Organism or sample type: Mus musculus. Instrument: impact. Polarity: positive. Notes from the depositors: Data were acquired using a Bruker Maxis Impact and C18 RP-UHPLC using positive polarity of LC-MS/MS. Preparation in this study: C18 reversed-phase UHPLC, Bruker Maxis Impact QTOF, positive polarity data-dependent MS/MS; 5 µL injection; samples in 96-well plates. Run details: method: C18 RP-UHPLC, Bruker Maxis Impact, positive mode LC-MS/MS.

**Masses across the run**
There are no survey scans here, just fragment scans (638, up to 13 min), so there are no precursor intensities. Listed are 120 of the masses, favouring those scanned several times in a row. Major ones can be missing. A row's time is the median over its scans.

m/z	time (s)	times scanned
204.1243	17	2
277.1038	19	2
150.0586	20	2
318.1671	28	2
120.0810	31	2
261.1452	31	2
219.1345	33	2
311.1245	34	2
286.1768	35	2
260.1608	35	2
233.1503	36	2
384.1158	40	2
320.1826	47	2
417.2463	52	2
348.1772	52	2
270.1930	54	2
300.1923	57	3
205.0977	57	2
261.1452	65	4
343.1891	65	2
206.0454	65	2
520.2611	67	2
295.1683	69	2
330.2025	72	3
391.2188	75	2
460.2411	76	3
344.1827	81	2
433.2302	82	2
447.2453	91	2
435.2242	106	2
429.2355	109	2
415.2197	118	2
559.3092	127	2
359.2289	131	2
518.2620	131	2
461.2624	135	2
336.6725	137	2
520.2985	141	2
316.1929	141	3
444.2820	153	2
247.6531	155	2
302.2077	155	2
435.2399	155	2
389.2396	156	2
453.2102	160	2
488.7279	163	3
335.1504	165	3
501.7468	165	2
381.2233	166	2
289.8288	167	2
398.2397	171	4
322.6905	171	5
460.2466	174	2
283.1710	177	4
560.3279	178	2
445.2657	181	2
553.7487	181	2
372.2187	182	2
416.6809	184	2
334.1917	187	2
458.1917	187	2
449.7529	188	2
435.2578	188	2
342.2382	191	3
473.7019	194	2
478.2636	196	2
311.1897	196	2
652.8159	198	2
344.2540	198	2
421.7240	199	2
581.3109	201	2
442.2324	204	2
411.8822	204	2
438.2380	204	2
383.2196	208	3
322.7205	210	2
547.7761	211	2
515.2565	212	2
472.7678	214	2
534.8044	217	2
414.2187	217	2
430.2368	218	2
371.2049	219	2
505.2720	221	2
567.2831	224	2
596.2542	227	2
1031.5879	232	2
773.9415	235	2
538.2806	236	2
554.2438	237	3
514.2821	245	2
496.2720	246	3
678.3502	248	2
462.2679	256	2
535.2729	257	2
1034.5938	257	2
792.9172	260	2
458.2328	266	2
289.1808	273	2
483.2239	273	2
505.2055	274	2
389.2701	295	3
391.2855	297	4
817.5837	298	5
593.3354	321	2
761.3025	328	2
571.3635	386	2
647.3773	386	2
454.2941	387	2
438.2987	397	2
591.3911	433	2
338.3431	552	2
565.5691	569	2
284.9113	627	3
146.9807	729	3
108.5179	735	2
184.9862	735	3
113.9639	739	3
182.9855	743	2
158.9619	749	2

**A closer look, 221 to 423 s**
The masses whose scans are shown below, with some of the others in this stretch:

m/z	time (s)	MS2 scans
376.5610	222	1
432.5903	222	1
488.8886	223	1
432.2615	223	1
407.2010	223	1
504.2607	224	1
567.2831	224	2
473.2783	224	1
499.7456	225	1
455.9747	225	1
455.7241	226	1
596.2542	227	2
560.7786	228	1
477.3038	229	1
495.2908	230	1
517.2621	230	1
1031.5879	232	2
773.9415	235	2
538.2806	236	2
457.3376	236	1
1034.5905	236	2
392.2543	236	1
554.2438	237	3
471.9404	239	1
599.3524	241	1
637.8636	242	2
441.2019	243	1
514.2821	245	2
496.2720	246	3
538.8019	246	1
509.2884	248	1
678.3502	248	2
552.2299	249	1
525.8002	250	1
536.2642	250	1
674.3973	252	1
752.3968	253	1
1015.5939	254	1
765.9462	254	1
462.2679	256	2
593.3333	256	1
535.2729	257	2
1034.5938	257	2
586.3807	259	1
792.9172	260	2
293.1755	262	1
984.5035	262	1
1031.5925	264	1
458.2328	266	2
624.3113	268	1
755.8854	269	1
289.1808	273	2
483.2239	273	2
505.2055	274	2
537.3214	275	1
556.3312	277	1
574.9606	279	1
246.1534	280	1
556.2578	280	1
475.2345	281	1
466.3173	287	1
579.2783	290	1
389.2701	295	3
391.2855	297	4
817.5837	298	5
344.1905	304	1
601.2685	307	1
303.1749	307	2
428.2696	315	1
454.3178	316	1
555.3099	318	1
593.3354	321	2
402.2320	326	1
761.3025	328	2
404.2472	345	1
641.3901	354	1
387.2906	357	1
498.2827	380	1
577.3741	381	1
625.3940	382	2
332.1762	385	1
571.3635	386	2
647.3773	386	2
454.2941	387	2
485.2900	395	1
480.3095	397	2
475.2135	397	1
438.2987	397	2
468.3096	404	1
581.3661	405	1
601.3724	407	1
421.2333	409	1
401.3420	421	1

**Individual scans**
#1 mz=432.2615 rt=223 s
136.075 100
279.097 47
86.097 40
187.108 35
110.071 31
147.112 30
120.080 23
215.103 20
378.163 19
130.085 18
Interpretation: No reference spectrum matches. Formula: undetermined. Fragments with one fitting formula: 110.071 C5H8N3+, 86.097 C5H12N+.

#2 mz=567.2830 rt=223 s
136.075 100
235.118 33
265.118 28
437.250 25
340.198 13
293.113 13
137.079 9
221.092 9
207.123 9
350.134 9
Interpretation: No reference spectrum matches. Formula: undetermined.

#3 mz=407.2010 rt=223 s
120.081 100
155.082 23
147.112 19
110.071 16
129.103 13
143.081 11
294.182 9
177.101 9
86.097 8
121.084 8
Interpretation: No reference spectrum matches. Formula: undetermined. Fragments with one fitting formula: 143.081 C6H11N2O2+, 110.071 C5H8N3+, 86.097 C5H12N+.

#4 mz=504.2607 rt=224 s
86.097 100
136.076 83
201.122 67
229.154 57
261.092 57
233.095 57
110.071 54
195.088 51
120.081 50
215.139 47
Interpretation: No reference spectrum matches. Formula: undetermined. Fragments with one fitting formula: 110.071 C5H8N3+, 86.097 C5H12N+.

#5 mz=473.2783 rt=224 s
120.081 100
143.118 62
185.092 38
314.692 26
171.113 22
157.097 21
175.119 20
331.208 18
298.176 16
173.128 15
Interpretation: Best ion formula, uncertain: C22H41N4O5S+. A better scan would help confirm this.
Peak formulas, by exact mass: m/z 143.118 C7H15N2O+ | m/z 157.097 C7H13N2O2+ | m/z 171.113 C8H15N2O2+ | m/z 173.128 C8H17N2O2+ | m/z 185.092 C8H13N2O3+

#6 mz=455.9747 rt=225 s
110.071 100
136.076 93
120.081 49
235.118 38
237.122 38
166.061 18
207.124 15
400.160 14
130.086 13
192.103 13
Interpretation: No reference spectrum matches. Formula: undetermined. Fragments with one fitting formula: 110.071 C5H8N3+.

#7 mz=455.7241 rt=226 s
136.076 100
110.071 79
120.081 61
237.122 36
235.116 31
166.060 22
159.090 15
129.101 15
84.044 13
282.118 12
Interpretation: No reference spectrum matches. Formula: undetermined. Fragments with one fitting formula: 110.071 C5H8N3+, 84.044 C4H6NO+.

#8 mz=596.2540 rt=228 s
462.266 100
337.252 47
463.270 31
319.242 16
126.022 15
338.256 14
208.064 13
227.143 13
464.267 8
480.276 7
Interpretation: [M+H]+ of C26H45NO10S2; a weak lead is 3-Sulfocholyltaurine, CC(CCC(=O)NCCS(=O)(=O)O)C1CCC2C3C(O)CC4CC(OS(=O)(=O)O)CCC4(C)C3CC(O)C12C or something close to it. Likely class: Steroids and steroid derivatives.
Possible structures for C26H45NO10S2 [M+H]+ (probability): 3-Sulfocholyltaurine, CC(CCC(=O)NCCS(=O)(=O)O)C1CCC2C3C(O)CC4CC(OS(=O)(=O)O)CCC4(C)C3CC(O)C12C, p=40% | CC(CCC(=O)NCCS(=O)(=O)O)C1CCC2C3C(OS(=O)(=O)O)CC4CC(O)CCC4(C)C3CC(O)C12C, p=13% | CC(CCC(=O)NCCS(=O)(=O)O)C1CCC2C3C(OS(=O)(=O)O)C(O)C4CC(O)CCC4(C)C3CCC12C, p=6% | other, p=41%
Peak formulas, by exact mass: m/z 126.022 C2H8NO3S+ | m/z 208.064 C7H14NO4S+ | m/z 227.143 C16H19O+ | m/z 319.242 C24H31+ | m/z 337.252 C24H33O+

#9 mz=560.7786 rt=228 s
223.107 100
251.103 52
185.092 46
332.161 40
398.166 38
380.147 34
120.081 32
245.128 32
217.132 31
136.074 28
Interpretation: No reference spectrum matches. Formula: undetermined.

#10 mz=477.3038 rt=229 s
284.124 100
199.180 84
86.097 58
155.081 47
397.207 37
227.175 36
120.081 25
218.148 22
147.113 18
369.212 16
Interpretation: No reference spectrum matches. Formula: undetermined. Fragments with one fitting formula: 86.097 C5H12N+.

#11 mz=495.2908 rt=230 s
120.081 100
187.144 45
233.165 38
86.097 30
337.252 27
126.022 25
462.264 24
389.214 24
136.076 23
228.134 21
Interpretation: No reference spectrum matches. Formula: undetermined. Fragments with one fitting formula: 86.097 C5H12N+.

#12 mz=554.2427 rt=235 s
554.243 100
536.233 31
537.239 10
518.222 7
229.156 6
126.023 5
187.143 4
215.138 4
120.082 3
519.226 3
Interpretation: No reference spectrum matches. Formula: undetermined. Neutral losses: H2O to 536.233, 2 H2O to 518.222.

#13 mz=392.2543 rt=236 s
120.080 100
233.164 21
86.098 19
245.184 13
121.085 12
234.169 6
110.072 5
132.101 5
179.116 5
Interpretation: Best ion formula, uncertain: C21H34N3O4+. A better scan would help confirm this.

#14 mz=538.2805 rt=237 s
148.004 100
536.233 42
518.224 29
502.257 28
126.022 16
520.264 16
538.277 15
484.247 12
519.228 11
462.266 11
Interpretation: Likely formula C26H45NO7S ([M+Na]+, ion C26H45NNaO7S+). Likely class: Steroids and steroid derivatives.
Peak formulas, by exact mass: m/z 126.022 C2H8NO3S+ | m/z 462.266 C24H41NNaO4S+ | m/z 538.277 precursor

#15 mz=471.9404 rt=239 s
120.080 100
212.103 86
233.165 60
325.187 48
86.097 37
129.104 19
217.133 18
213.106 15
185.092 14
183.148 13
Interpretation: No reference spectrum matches. Formula: undetermined. Fragments with one fitting formula: 86.097 C5H12N+.

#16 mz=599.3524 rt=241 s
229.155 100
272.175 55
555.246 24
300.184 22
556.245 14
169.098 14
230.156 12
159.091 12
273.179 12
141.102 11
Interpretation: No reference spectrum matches. Formula: undetermined. Fragments with one fitting formula: 159.091 C10H11N2+.

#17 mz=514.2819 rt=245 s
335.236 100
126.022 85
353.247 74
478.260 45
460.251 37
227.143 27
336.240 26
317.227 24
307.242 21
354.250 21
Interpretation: [M+H]+ of C26H43NO7S, probably 7-oxo-taurodeoxycholate, CC(CCC(=O)NCCS(=O)(=O)O)C1CCC2C3C(=O)CC4CC(O)CCC4(C)C3CC(O)C12C.
Possible structures for C26H43NO7S [M+H]+ (probability): 7-oxo-taurodeoxycholate, CC(CCC(=O)NCCS(=O)(=O)O)C1CCC2C3C(=O)CC4CC(O)CCC4(C)C3CC(O)C12C, p=70% | other, p=30%
Peak formulas, by exact mass: m/z 126.022 C2H8NO3S+ | m/z 227.143 C16H19O+ | m/z 307.242 C23H31+ | m/z 317.227 C24H29+ | m/z 335.236 C24H31O+ | m/z 353.247 C24H33O2+ | m/z 460.251 C26H38NO4S+

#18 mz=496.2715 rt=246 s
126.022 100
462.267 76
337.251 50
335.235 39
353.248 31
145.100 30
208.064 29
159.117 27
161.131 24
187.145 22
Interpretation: Comes out with scan 17, and the two masses fit one molecule, C26H43NO7S, as [M+H]+ there and [M+H-H2O]+ here. Going by this scan only: Likely CC(CCC(=O)NCCS(=O)(=O)O)C1CCC2C3C(O)CC4CC(O)CCC4(C)C3CC(=O)C12C or a close isomer (C26H43NO7S, [M+H-H2O]+).

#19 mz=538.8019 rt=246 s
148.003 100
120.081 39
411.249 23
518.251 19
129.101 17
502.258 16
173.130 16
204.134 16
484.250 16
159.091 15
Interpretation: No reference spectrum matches. Formula: undetermined. Fragments with one fitting formula: 159.091 C10H11N2+.

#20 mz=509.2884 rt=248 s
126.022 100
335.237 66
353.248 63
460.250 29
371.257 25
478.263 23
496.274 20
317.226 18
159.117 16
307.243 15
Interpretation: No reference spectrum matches. Formula: undetermined. Fragments with one fitting formula: 159.117 C12H15+.

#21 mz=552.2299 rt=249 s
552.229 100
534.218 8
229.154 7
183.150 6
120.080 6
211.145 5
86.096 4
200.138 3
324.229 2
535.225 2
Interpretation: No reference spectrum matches. Ranked ion formulas (unconfirmed): C20H40N3NaO11P+ 0.32. Neutral losses: H2O to 534.218. Fragments with one fitting formula: 86.096 C5H12N+.

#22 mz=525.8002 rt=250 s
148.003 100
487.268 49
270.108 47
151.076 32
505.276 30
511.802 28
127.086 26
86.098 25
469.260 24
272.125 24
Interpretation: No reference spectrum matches. Formula: undetermined. Fragments with one fitting formula: 86.098 C5H12N+.

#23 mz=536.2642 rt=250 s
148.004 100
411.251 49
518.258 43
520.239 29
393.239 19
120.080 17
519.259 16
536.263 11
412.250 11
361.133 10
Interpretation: Likely formula C26H43NO7S ([M+Na]+, ion C26H43NNaO7S+). A better scan would help confirm this.
Peak formulas, by exact mass: m/z 148.004 C2H7NNaO3S+ | m/z 361.133 C16H25O7S+ | m/z 411.251 C24H36NaO4+ | m/z 518.258 C26H41NNaO6S+

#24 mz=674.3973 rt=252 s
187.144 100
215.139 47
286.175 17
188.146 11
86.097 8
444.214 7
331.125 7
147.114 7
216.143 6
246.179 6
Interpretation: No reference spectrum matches. Formula: undetermined. Fragments with one fitting formula: 86.097 C5H12N+.

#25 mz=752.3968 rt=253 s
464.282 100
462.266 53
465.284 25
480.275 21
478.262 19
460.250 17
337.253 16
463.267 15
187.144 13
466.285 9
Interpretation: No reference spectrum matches. Ranked ion formulas (unconfirmed): C41H58N3O8S+ 0.10.

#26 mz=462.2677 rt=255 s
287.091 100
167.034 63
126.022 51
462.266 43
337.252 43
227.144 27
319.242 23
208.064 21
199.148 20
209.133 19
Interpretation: Best ion formula, uncertain: C26H40NO4S+. May be an in-source fragment.
Peak formulas, by exact mass: m/z 126.022 C2H8NO3S+ | m/z 167.034 C8H7O4+ | m/z 199.148 C15H19+ | m/z 208.064 C7H14NO4S+ | m/z 209.133 C16H17+ | m/z 227.144 C16H19O+ | m/z 319.242 C24H31+ | m/z 337.252 C24H33O+ | m/z 462.266 precursor

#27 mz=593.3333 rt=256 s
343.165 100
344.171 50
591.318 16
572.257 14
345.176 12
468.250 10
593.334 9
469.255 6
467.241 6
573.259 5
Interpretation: Likely formula C33H44N4O6 ([M+H]+, ion C33H45N4O6+).
Possible structures for C33H44N4O6 [M+H]+ (probability): CCC1=C(C)C(=O)NC1CC1=NC(=Cc2[nH]c(CC3NC(=O)C(CC)C3C)c(C)c2CCC(=O)O)C(CCC(=O)O)=C1C (in silico), p=12% | CCC=C(C)C(Cc1[nH]c(C=C2N=C(CC3NC(=O)C(C)=C3CC)C(C)=C2CCC(=O)O)c(CCC(=O)O)c1C)NC=O, p=4% | other, p=84%
Peak formulas, by exact mass: m/z 343.165 C19H23N2O4+ | m/z 468.250 C26H34N3O5+ | m/z 593.334 precursor

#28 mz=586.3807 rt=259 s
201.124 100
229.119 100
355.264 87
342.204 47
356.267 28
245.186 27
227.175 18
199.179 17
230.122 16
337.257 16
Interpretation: Best ion formula, uncertain: C28H52N5O8+.
Peak formulas, by exact mass: m/z 201.124 C9H17N2O3+ | m/z 229.119 C10H17N2O4+ | m/z 245.186 C12H25N2O3+ | m/z 342.204 C16H28N3O5+

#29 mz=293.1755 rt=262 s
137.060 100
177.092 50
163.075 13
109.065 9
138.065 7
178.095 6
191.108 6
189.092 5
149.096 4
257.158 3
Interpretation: Likely formula C17H24O4 ([M+H]+, ion C17H25O4+).
Possible structures for C17H24O4 [M+H]+ (probability): Cc1cc(O)cc2c1OC(C)(CCCC(C)C(=O)O)CC2, p=12% | Cc1cc(O)cc2c1OC(C)(CCC=C(CO)CO)CC2, p=7% | other, p=81%
Peak formulas, by exact mass: m/z 109.065 C7H9O+ | m/z 137.060 C8H9O2+ | m/z 163.075 C10H11O2+ | m/z 177.092 C11H13O2+ | m/z 189.092 C12H13O2+ | m/z 191.108 C12H15O2+

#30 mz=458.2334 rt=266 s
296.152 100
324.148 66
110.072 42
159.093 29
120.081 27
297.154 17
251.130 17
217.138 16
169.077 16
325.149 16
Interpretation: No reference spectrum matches. Ranked ion formulas (unconfirmed): C21H36N3O6S+ 0.16.

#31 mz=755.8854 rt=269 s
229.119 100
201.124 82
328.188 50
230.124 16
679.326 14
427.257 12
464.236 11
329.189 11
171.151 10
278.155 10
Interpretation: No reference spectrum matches. Formula: undetermined.

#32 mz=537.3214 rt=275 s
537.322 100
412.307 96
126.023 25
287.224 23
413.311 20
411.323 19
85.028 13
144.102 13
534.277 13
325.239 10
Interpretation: Likely formula C25H48N2O8S ([M+H]+, ion C25H49N2O8S+). Likely class: Fatty Acyls.
Possible structures for C25H48N2O8S [M+H]+ (probability): C[N+](C)(C)CC(CC(=O)[O-])OC(=O)CCCCCCCCCCCCCCC(=O)NCCS(=O)(=O)O (in silico), p=19% | other, p=81%
Peak formulas, by exact mass: m/z 85.028 C4H5O2+ | m/z 126.023 C2H8NO3S+ | m/z 144.102 C7H14NO2+ | m/z 287.224 C16H31O4+ | m/z 325.239 C19H33O4+ | m/z 411.323 C23H43N2O4+ | m/z 412.307 C23H42NO5+ | m/z 537.322 precursor

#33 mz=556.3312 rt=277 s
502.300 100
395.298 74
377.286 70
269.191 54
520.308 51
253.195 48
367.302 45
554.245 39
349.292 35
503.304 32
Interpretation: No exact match. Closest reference: a known compound, CC(C=CC(=O)NCCS(=O)(=O)O)C1CCC2C3C(O)C(O)C4CC(O)CCC4(C)C3CCC12C ([M+H]+ 514.2833), shifted by +42.0470 (+C3H6). Likely C29H49NO7S, observed as [M+H]+. The link is tentative.
Peak formulas, by exact mass: m/z 253.195 C19H25+ | m/z 269.191 C19H25O+ | m/z 377.286 C27H37O+ | m/z 502.300 C29H44NO4S+ | m/z 520.308 C29H46NO5S+

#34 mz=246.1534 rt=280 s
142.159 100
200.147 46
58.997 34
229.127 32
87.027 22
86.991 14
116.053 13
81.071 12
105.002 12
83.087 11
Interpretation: Tentatively 2-octyl-1,3-thiazolidine-4-carboxylic acid, CCCCCCCCC1NC(C(=O)O)CS1 (C12H23NO2S, [M+H]+). Likely class: Carboxylic acids and derivatives.
Possible structures for C12H23NO2S [M+H]+ (probability): 2-octyl-1,3-thiazolidine-4-carboxylic acid, CCCCCCCCC1NC(C(=O)O)CS1, p=60% | CCCCCC=CCCNC(CS)C(=O)O (in silico), p=3% | other, p=37%
Peak formulas, by exact mass: m/z 81.071 C6H9+ | m/z 83.087 C6H11+ | m/z 87.027 C4H7S+ | m/z 116.053 C5H10NS+ | m/z 142.159 C9H20N+ | m/z 200.147 C11H22NS+ | m/z 229.127 C12H21O2S+

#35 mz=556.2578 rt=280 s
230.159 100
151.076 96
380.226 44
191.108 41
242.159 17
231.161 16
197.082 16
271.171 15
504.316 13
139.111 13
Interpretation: Likely formula C27H41NO9S ([M+H]+, ion C27H42NO9S+).
Possible structures for C27H41NO9S [M+H]+ (probability): CSCCNC(=O)C(C)CCCC1(C)CCc2cc(OC3OC(C(=O)O)C(O)C(O)C3O)c(C)c(C)c2O1 (in silico), p=17% | other, p=83%
Peak formulas, by exact mass: m/z 151.076 C9H11O2+ | m/z 191.108 C12H15O2+ | m/z 197.082 C10H13O4+ | m/z 230.159 C12H24NOS+ | m/z 242.159 C13H24NOS+ | m/z 271.171 C18H23O2+ | m/z 380.226 C21H34NO3S+

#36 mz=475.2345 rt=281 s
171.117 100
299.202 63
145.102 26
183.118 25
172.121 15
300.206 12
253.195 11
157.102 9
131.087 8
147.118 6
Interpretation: Likely formula C26H34O8 ([M+H]+, ion C26H35O8+).
Peak formulas, by exact mass: m/z 131.087 C10H11+ | m/z 145.102 C11H13+ | m/z 157.102 C12H13+ | m/z 171.117 C13H15+ | m/z 183.118 C14H15+ | m/z 253.195 C19H25+ | m/z 299.202 C20H27O2+

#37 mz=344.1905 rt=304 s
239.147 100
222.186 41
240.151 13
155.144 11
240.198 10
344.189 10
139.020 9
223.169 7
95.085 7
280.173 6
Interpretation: Best ion formula, uncertain: C17H30NO4S+.
Peak formulas, by exact mass: m/z 95.085 C7H11+ | m/z 155.144 C10H19O+ | m/z 222.186 C14H24NO+ | m/z 223.169 C14H23O2+ | m/z 239.147 C14H23OS+ | m/z 240.198 C14H26NO2+ | m/z 280.173 C16H26NOS+ | m/z 344.189 precursor

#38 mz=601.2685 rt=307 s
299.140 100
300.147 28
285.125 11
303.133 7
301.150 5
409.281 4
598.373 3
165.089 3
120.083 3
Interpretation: Likely formula C33H36N4O7 ([M+H]+, ion C33H37N4O7+).
Peak formulas, by exact mass: m/z 285.125 C16H17N2O3+ | m/z 299.140 C17H19N2O3+ | m/z 300.147 C14H22NO6+

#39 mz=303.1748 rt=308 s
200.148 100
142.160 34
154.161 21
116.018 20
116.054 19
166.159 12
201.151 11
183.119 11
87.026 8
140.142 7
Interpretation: Likely 2-[(2-octyl-1,3-thiazolidine-4-carbonyl)amino]acetic acid, CCCCCCCCC1NC(C(=O)NCC(=O)O)CS1 or a close isomer (C14H26N2O3S, [M+H]+). Likely class: Carboxylic acids and derivatives.
Peak formulas, by exact mass: m/z 87.026 C4H7S+ | m/z 116.018 C4H6NOS+ | m/z 116.054 C5H10NS+ | m/z 142.160 C9H20N+ | m/z 166.159 C11H20N+ | m/z 200.148 C11H22NS+

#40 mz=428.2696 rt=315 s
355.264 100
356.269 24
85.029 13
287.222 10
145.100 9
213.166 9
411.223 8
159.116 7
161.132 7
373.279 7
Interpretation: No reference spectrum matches. Formula: undetermined. Fragments with one fitting formula: 161.132 C12H17+, 85.029 C4H5O2+.

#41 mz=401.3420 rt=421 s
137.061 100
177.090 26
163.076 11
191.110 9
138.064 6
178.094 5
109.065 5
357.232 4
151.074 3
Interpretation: Best ion formula, uncertain: C27H45O2+. The call may need more than this one scan.
Possible structures for C27H44O2 [M+H]+ (probability): CC(=CCCC(C)CCCC1(C)CCc2cc(O)cc(C)c2O1)CCCC(C)C, p=19% | C=C(CCCC(C)CCCC(C)CCCC(C)C)CCC1=CC(=O)C=C(C)C1=O, p=3% | other, p=78%
Peak formulas, by exact mass: m/z 109.065 C7H9O+ | m/z 137.061 C8H9O2+ | m/z 163.076 C10H11O2+

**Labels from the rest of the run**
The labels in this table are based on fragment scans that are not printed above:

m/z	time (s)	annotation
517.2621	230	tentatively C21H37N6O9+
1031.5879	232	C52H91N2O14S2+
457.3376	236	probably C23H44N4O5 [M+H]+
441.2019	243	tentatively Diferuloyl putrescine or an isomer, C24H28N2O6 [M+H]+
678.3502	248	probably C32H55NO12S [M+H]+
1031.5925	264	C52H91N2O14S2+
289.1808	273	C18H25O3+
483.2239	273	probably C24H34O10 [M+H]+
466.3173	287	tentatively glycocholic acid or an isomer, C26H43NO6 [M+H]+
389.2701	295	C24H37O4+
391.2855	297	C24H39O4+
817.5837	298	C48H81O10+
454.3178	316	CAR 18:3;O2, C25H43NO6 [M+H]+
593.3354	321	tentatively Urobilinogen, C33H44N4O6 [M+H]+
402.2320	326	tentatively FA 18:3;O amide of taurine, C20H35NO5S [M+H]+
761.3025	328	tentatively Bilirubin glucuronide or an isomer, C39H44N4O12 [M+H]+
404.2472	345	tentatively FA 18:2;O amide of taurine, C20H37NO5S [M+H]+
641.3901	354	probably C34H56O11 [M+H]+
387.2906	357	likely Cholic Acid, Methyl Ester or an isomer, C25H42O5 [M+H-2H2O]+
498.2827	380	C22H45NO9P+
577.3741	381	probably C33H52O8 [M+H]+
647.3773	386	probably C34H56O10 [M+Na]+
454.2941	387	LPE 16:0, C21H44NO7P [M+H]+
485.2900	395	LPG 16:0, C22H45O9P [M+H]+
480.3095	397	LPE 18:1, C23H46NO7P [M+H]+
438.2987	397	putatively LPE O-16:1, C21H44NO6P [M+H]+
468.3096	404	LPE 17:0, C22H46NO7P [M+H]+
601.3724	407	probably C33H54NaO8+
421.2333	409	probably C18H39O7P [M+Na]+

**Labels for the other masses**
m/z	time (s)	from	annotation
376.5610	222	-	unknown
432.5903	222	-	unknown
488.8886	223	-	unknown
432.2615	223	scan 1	unknown
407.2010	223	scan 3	unknown
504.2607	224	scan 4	unknown
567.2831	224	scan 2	unknown
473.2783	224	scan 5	tentatively C22H41N4O5S+
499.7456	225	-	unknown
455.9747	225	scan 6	unknown
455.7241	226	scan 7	unknown
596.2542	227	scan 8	tentatively 3-Sulfocholyltaurine or an isomer, C26H45NO10S2 [M+H]+
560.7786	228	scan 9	unknown
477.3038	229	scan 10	unknown
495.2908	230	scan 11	unknown
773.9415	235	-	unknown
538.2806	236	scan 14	probably C26H45NO7S [M+Na]+
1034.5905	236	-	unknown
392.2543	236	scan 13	tentatively C21H34N3O4+
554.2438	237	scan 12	unknown
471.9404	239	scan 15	unknown
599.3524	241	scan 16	unknown
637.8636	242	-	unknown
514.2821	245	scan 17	likely 7-oxo-taurodeoxycholate, C26H43NO7S [M+H]+
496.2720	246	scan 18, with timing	likely CC(CCC(=O)NCCS(=O)(=O)O)C1CCC2C3C(O)CC4CC(O)CCC4(C)C3CC(=O)C12C or an isomer, C26H43NO7S [M+H-H2O]+, though it may just be [M+H-H2O]+ of the molecule that gives 514.2821 (likely 7-oxo-taurodeoxycholate)
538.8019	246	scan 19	unknown
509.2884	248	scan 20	unknown
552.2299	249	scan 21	unknown
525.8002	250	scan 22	unknown
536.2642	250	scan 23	probably C26H43NO7S [M+Na]+
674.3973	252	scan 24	unknown
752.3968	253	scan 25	unknown
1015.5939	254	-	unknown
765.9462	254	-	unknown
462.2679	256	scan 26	tentatively C26H40NO4S+
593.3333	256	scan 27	probably C33H44N4O6 [M+H]+
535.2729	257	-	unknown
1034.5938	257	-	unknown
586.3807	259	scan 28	tentatively C28H52N5O8+
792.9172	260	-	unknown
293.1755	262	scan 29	probably C17H24O4 [M+H]+
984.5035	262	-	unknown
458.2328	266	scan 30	unknown
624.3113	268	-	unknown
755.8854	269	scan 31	unknown
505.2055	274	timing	probably [M+Na]+ of the molecule that gives 483.2239 (C24H34O10)
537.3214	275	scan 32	probably C25H48N2O8S [M+H]+
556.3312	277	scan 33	probably C29H49NO7S [M+H]+
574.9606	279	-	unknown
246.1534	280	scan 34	tentatively 2-octyl-1,3-thiazolidine-4-carboxylic acid, C12H23NO2S [M+H]+
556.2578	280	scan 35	probably C27H41NO9S [M+H]+
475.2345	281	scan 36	probably C26H34O8 [M+H]+
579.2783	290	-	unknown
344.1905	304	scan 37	tentatively C17H30NO4S+
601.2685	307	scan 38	probably C33H36N4O7 [M+H]+
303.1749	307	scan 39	likely 2-[(2-octyl-1,3-thiazolidine-4-carbonyl)amino]acetic acid or an isomer, C14H26N2O3S [M+H]+
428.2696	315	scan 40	unknown
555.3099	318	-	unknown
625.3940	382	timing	probably [M+H]+ of the molecule that gives 647.3773 (C34H56O10)
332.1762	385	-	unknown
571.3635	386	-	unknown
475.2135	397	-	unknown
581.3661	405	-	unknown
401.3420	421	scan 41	tentatively C27H45O2+

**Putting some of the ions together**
- At 273 s, 2 masses probably come from one molecule, C24H34O10: 483.2239 [M+H]+ and 505.2055 [M+Na]+.
- At 386 s, 2 masses probably come from one molecule, C34H56O10: 647.3773 [M+Na]+ and 625.3940 [M+H]+.